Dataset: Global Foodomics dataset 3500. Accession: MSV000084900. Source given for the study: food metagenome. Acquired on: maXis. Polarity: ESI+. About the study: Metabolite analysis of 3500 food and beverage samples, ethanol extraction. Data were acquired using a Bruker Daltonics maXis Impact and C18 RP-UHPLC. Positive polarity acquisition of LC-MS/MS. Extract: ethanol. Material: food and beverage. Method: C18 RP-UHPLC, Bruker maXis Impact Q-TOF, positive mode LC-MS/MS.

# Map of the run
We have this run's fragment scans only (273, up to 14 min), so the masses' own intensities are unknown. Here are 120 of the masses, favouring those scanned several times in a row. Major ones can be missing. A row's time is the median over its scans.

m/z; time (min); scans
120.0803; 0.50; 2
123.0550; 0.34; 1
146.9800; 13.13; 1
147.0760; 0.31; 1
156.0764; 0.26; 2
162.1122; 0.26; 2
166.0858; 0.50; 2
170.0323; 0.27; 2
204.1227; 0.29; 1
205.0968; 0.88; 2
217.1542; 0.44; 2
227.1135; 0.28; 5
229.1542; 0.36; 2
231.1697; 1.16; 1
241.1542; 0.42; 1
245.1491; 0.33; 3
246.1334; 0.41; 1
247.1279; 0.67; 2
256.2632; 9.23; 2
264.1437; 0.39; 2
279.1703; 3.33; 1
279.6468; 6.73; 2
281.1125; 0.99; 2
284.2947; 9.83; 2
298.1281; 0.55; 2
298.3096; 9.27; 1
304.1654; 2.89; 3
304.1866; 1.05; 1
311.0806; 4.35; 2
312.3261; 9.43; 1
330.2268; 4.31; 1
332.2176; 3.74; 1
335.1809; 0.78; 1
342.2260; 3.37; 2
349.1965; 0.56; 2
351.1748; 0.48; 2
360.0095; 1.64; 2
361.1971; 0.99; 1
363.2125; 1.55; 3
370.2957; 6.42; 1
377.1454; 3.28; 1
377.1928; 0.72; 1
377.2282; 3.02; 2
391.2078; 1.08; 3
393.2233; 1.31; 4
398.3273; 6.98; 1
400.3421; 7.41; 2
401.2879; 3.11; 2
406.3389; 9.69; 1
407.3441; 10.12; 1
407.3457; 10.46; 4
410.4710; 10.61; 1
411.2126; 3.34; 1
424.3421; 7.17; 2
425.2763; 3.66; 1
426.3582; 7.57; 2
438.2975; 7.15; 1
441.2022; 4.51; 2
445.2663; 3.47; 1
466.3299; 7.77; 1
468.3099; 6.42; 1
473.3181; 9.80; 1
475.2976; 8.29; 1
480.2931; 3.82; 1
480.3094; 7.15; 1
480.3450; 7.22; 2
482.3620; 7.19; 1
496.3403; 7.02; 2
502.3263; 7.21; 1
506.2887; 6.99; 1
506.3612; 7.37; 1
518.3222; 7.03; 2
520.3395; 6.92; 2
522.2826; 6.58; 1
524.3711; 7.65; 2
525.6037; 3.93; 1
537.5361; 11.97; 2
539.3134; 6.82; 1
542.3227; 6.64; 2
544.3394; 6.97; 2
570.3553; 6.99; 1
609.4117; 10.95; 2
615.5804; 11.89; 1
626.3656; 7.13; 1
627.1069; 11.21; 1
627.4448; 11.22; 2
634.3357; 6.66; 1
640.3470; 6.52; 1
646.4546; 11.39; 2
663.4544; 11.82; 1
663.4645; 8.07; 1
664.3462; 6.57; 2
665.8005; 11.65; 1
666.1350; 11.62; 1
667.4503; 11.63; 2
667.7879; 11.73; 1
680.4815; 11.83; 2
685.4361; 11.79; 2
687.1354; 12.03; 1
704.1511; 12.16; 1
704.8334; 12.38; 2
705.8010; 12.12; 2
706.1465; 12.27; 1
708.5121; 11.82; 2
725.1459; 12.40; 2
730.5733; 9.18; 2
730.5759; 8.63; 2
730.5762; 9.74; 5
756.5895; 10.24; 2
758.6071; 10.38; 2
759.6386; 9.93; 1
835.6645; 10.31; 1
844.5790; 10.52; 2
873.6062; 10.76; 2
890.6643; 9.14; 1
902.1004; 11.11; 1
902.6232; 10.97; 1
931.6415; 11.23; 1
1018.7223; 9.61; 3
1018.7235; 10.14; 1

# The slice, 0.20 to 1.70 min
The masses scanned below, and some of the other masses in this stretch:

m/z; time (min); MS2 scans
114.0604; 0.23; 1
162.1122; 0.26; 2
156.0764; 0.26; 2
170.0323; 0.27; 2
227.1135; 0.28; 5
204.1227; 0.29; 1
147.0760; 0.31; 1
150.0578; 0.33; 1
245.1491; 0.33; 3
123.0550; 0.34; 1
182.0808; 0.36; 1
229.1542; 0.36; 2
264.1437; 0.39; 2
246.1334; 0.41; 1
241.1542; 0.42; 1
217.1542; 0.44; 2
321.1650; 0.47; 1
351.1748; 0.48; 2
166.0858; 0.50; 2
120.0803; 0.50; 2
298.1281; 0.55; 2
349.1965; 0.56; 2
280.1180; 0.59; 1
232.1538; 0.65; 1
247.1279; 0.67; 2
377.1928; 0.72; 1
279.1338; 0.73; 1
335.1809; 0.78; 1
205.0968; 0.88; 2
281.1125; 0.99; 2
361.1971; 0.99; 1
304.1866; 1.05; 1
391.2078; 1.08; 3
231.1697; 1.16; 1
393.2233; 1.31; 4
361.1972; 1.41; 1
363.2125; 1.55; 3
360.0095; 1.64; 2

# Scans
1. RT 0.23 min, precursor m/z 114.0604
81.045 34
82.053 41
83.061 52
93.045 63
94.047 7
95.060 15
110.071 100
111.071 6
Unassigned.

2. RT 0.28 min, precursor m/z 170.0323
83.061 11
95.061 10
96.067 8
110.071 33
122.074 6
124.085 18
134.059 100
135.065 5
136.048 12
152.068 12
Best ion formula, uncertain: C4H9KN3O2+. Another ion of the same compound would help confirm this. Some main peaks are unassigned, so the spectrum may be mixed.

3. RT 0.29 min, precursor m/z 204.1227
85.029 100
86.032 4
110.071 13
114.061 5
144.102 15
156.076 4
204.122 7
[M]+ of Acetylcarnitine (C9H18NO4); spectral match. CC(=O)OC(CC(=O)O)C[N+](C)(C)C In shorthand, CAR 2:0. Compound class: Lipids and lipid-like molecules / Fatty Acyls.
Annotated peaks:
85.029: C4H5O2+ acylcarnitine marker
144.102: C7H14NO2+ loss of C2H4O2
204.122: precursor

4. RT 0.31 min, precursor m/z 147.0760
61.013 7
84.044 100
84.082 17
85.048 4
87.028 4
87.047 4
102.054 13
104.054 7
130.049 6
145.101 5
Likely Glutamine, NC(=O)CCC(N)C(=O)O (C5H10N2O3, [M+H]+). This scan alone may not settle the call.
Chance of each structure for C5H10N2O3 [M+H]+:
79% Glutamine, NC(=O)CCC(N)C(=O)O
21% not listed
Annotated peaks:
84.044: C4H6NO+ loss of CH5NO2
102.054: C4H8NO2+ loss of CH3NO
130.049: C5H8NO3+ loss of NH3

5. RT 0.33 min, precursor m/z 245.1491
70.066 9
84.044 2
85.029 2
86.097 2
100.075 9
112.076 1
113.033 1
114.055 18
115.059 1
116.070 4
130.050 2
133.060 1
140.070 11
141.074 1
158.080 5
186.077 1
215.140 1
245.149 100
Ion C11H21N2O4+, likely [M]+ of C11H21N2O4; structure open.
Chance of each structure for C11H21N2O4 [M]+:
18% C[N+](C)(C)C(CO)C(=O)N1CCCC1C(=O)O (in silico)
82% not listed
Annotated peaks:
84.044: C4H6NO+
85.029: C4H5O2+
86.097: C5H12N+
100.075: C5H10NO+
112.076: C6H10NO+
114.055: C5H8NO2+
116.070: C5H10NO2+
130.050: C5H8NO3+
133.060: C4H9N2O3+
140.070: C7H10NO2+
158.080: C7H12NO3+ loss of C4H9NO
186.077: C8H12NO4+ loss of C3H9N
215.140: C10H19N2O3+ loss of CH2O
245.149: precursor

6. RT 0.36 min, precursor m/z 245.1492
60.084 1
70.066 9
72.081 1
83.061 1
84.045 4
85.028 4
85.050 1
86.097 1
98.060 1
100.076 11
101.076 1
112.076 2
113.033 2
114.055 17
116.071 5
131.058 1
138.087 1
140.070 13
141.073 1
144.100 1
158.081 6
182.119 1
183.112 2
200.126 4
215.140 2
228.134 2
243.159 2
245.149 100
Ion C11H21N2O4+, likely [M]+ of C11H21N2O4; structure open. Likely class: Carboxylic acids and derivatives.
Chance of each structure for C11H21N2O4 [M]+:
18% C[N+](C)(C)C(CO)C(=O)N1CCCC1C(=O)O (in silico)
82% not listed
Annotated peaks:
72.081: C4H10N+
83.061: C4H7N2+
84.045: C4H6NO+
85.028: C4H5O2+
86.097: C5H12N+
98.060: C5H8NO+
100.076: C5H10NO+
112.076: C6H10NO+
114.055: C5H8NO2+
116.071: C5H10NO2+
140.070: C7H10NO2+
158.081: C7H12NO3+ loss of C4H9NO
183.112: C9H15N2O2+ loss of C2H6O2
215.140: C10H19N2O3+ loss of CH2O
245.149: precursor

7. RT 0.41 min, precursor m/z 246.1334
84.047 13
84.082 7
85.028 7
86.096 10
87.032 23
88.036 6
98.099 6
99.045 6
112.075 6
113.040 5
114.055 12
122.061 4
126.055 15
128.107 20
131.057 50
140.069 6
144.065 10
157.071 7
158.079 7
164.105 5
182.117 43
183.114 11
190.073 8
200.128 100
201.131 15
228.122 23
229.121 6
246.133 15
Composition C11H20NO5+; not identified further. Likely class: Carboxylic acids and derivatives.
Chance of each structure for C11H19NO5 [M+H]+:
12% CC(C)CC(C(=O)O)N1CC(O)CC1C(=O)O
88% not listed
Annotated peaks:
85.028: C4H5O2+
86.096: C5H12N+
112.075: C6H10NO+
114.055: C5H8NO2+
126.055: C6H8NO2+
128.107: C7H14NO+
144.065: C6H10NO3+
182.117: C10H16NO2+ loss of CH2O2 + H2O
200.128: C10H18NO3+ loss of CH2O2
228.122: C11H18NO4+ loss of H2O
246.133: precursor

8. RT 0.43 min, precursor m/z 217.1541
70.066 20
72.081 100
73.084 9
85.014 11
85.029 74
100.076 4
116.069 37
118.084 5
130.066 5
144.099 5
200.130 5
Ion C10H21N2O3+, likely [M+H]+ of C10H20N2O3; structure open. Likely class: Carboxylic acids and derivatives.
Chance of each structure for C10H20N2O3 [M+H]+:
21% Valylvaline, CC(C)C(N)C(=O)NC(C(=O)O)C(C)C
3% 2-(2-aminopentanoylamino)-3-methylbutanoic acid, CCCC(N)C(=O)NC(C(=O)O)C(C)C
76% not listed
Annotated peaks:
70.066: C4H8N+
72.081: C4H10N+
85.029: C4H5O2+
100.076: C5H10NO+

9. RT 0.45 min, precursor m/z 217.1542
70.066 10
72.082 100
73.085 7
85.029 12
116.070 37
Composition C10H21N2O3+; not identified further. This scan alone may not settle the call.

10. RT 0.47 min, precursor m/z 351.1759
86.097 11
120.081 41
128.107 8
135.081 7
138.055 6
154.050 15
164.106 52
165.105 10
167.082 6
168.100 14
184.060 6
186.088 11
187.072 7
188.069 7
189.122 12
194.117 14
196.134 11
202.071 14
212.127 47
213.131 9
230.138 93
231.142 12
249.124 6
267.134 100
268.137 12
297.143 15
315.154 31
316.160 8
Ion C14H27N2O8+, likely [M+H]+ of C14H26N2O8; structure open. Likely class: Carboxylic acids and derivatives.
Chance of each structure for C14H26N2O8 [M+H]+:
10% CC(C)CC(NCC(=O)C(O)C(O)C(O)CO)C(=O)NCC(=O)O (in silico)
4% CCC(C)C(NCC(=O)C(O)C(O)C(O)CO)C(=O)NCC(=O)O (in silico)
86% not listed
Annotated peaks:
86.097: C5H12N+
120.081: C8H10N+
128.107: C7H14NO+
135.081: C9H11O+
138.055: C7H8NO2+
154.050: C7H8NO3+
164.106: C10H14NO+
167.082: C8H11N2O2+
184.060: C8H10NO4+
187.072: C7H11N2O4+
194.117: C11H16NO2+
196.134: C11H18NO2+
202.071: C8H12NO5+
212.127: C11H18NO3+
230.138: C11H20NO4+
249.124: C13H17N2O3+
267.134: C13H19N2O4+
297.143: C14H21N2O5+ loss of 3 H2O
315.154: C14H23N2O6+ loss of 2 H2O

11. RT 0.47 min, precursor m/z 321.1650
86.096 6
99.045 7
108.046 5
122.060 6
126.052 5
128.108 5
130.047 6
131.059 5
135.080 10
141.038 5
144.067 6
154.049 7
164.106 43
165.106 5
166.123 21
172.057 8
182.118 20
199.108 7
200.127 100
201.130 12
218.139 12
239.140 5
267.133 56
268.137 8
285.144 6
Ion C13H25N2O7+, likely [M+H]+ of C13H24N2O7; structure open.
Annotated peaks:
86.096: C5H12N+
99.045: C5H7O2+
122.060: C7H8NO+
128.108: C7H14NO+
135.080: C9H11O+
154.049: C7H8NO3+
164.106: C10H14NO+
166.123: C10H16NO+
182.118: C10H16NO2+
199.108: C9H15N2O3+
200.127: C10H18NO3+
218.139: C10H20NO4+
239.140: C12H19N2O3+
267.133: C13H19N2O4+ loss of 3 H2O
285.144: C13H21N2O5+ loss of 2 H2O

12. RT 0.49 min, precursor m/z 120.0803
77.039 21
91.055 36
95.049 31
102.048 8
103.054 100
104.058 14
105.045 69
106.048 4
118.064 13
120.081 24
Composition C8H10N+; not identified further. This scan alone may not settle the call.
Annotated peaks:
77.039: C6H5+ loss of C2H5N
91.055: C7H7+ loss of CH3N
103.054: C8H7+ loss of NH3
120.081: precursor

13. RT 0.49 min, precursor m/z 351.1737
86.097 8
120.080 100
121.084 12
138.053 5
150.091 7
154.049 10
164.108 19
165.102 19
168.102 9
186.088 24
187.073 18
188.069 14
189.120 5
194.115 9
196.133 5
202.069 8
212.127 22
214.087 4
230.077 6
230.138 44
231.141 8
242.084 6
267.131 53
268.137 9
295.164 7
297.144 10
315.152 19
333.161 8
Ion C14H27N2O8+, likely [M+H]+ of C14H26N2O8; structure open. This scan alone may not settle the call.
Annotated peaks:
86.097: C5H12N+
120.080: C8H10N+
150.091: C9H12NO+
154.049: C7H8NO3+
164.108: C10H14NO+
165.102: C9H13N2O+
168.102: C9H14NO2+
196.133: C11H18NO2+
212.127: C11H18NO3+
230.138: C11H20NO4+
297.144: C14H21N2O5+ loss of 3 H2O

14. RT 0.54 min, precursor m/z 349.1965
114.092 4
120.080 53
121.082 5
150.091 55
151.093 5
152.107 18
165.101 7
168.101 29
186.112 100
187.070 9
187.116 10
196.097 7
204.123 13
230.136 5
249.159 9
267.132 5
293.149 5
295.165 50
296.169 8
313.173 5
Ion C15H29N2O7+, likely [M+H]+ of C15H28N2O7; structure open.
Annotated peaks:
114.092: C6H12NO+
120.080: C8H10N+
150.091: C9H12NO+
152.107: C9H14NO+
168.101: C9H14NO2+
186.112: C9H16NO3+
204.123: C9H18NO4+
249.159: C14H21N2O2+
267.132: C13H19N2O4+
295.165: C15H23N2O4+ loss of 3 H2O

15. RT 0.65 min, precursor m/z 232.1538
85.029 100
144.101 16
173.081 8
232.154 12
C11H21NO4, seen as [M+H]+: CAR 4:0.
Annotated peaks:
85.029: C4H5O2+
144.101: C7H14NO2+ loss of C4H8O2
173.081: C8H13O4+ loss of C3H9N
232.154: precursor

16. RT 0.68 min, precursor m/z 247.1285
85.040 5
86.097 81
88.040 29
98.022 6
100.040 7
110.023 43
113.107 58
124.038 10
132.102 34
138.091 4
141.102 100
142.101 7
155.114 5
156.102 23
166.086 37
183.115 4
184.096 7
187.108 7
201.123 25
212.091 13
Formula C10H18N2O5, ion [M+H]+. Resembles aspartylleucine (CC(C)CC(NC(=O)C(N)CC(=O)O)C(=O)O) but not peak for peak; possibly an isomer. (Organic acids and derivatives / Carboxylic acids and derivatives).
Annotated peaks:
85.040: C3H5N2O+
86.097: C5H12N+
88.040: C3H6NO2+
110.023: C5H4NO2+
113.107: C6H13N2+
124.038: C6H6NO2+
132.102: C6H14NO2+
141.102: C7H13N2O+
156.102: C8H14NO2+ loss of C2H5NO3
166.086: C9H12NO2+
184.096: C9H14NO3+ loss of CH5NO2
187.108: C8H15N2O3+ loss of C2H4O2
201.123: C9H17N2O3+ loss of CH2O2
212.091: C10H14NO4+ loss of H2O + NH3

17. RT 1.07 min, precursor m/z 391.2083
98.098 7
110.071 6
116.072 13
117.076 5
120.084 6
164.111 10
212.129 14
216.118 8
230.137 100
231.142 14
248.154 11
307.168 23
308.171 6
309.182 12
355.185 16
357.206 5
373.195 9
Best ion formula, uncertain: C17H31N2O8+. This scan alone may not settle the call.

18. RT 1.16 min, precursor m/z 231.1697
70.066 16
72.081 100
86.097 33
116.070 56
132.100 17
Ion C11H23N2O3+, likely [M+H]+ of C11H22N2O3; structure open.
Annotated peaks:
72.081: C4H10N+
86.097: C5H12N+
116.070: C5H10NO2+

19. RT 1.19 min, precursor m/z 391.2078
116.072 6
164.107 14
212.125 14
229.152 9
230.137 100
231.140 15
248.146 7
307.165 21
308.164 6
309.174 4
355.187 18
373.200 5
Best ion formula, uncertain: C17H31N2O8+. This scan alone may not settle the call.

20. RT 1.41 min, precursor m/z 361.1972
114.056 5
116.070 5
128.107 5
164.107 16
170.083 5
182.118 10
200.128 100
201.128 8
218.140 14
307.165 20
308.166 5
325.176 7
Composition C16H29N2O7+; not identified further.
Annotated peaks:
114.056: C5H8NO2+
116.070: C5H10NO2+
128.107: C7H14NO+
164.107: C10H14NO+
182.118: C10H16NO2+
200.128: C10H18NO3+
201.128: C14H17O+
218.140: C10H20NO4+
307.165: C16H23N2O4+ loss of 3 H2O
325.176: C16H25N2O5+ loss of 2 H2O

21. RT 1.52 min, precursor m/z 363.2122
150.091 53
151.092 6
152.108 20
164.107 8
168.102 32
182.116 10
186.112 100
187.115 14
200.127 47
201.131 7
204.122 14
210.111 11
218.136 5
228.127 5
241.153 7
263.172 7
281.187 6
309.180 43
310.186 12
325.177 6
Ion C16H31N2O7+, likely [M+H]+ of C16H30N2O7; structure open.
Annotated peaks:
150.091: C9H12NO+
164.107: C10H14NO+
168.102: C9H14NO2+
186.112: C9H16NO3+
204.122: C9H18NO4+
241.153: C12H21N2O3+
281.187: C15H25N2O3+
309.180: C16H25N2O4+ loss of 3 H2O

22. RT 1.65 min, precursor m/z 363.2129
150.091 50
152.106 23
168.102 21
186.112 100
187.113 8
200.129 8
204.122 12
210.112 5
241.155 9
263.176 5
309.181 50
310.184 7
Ion C16H31N2O7+, likely [M+H]+ of C16H30N2O7; structure open.
Annotated peaks:
150.091: C9H12NO+
152.106: C9H14NO+
168.102: C9H14NO2+
186.112: C9H16NO3+
204.122: C9H18NO4+
241.155: C12H21N2O3+
263.176: C15H23N2O2+
309.181: C16H25N2O4+ loss of 3 H2O

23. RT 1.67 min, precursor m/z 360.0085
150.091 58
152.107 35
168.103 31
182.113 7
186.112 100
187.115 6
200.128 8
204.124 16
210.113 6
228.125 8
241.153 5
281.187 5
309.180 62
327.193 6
Small ions: 152.107 C9H14NO+.

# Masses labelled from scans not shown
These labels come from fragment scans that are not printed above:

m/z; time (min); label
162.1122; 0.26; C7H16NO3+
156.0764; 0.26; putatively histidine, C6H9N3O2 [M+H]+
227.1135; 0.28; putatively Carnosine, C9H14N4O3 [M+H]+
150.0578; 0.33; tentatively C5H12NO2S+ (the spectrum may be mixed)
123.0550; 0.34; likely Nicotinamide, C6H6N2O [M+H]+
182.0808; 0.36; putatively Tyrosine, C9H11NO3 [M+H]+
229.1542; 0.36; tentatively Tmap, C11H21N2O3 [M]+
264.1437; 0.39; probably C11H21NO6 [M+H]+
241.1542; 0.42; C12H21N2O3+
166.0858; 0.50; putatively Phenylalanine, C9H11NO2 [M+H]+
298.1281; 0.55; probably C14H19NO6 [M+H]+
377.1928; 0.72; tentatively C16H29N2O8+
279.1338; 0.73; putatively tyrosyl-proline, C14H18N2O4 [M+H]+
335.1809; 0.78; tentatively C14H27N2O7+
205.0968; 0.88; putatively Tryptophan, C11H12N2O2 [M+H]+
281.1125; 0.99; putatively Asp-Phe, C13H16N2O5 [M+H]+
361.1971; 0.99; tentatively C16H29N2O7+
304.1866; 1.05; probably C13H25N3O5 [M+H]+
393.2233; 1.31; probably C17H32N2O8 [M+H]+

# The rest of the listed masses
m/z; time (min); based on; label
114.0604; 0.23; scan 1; unassigned
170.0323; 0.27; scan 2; tentatively C4H9KN3O2+ (the spectrum may be mixed)
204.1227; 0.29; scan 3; putatively Acetylcarnitine, C9H18NO4 [M]+
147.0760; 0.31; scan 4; likely Glutamine, C5H10N2O3 [M+H]+
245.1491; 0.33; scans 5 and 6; probably C11H21N2O4 [M]+
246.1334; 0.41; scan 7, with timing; probably [M+H-H2O]+ of the molecule that gives 264.1437 (C11H21NO6)
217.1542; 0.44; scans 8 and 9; probably C10H20N2O3 [M+H]+
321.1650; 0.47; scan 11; probably C13H24N2O7 [M+H]+
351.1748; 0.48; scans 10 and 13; probably C14H26N2O8 [M+H]+
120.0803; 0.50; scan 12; probably C8H10N+
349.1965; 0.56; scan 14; probably C15H28N2O7 [M+H]+
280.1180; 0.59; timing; probably [M+H-H2O]+ of the molecule that gives 298.1281 (C14H19NO6)
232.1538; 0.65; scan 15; putatively CAR 4:0, C11H21NO4 [M+H]+
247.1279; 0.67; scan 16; tentatively aspartylleucine or an isomer, C10H18N2O5 [M+H]+
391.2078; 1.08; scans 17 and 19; tentatively C17H31N2O8+
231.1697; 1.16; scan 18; probably C11H22N2O3 [M+H]+
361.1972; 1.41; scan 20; C16H29N2O7+
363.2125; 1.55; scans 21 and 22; probably C16H30N2O7 [M+H]+
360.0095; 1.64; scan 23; unassigned

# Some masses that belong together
- At 0.39 min, 2 masses probably come from one molecule, C11H21NO6: 264.1437 [M+H]+ and 246.1334 [M+H-H2O]+.
- At 0.55 min, 2 masses probably come from one molecule, C14H19NO6: 298.1281 [M+H]+ and 280.1180 [M+H-H2O]+.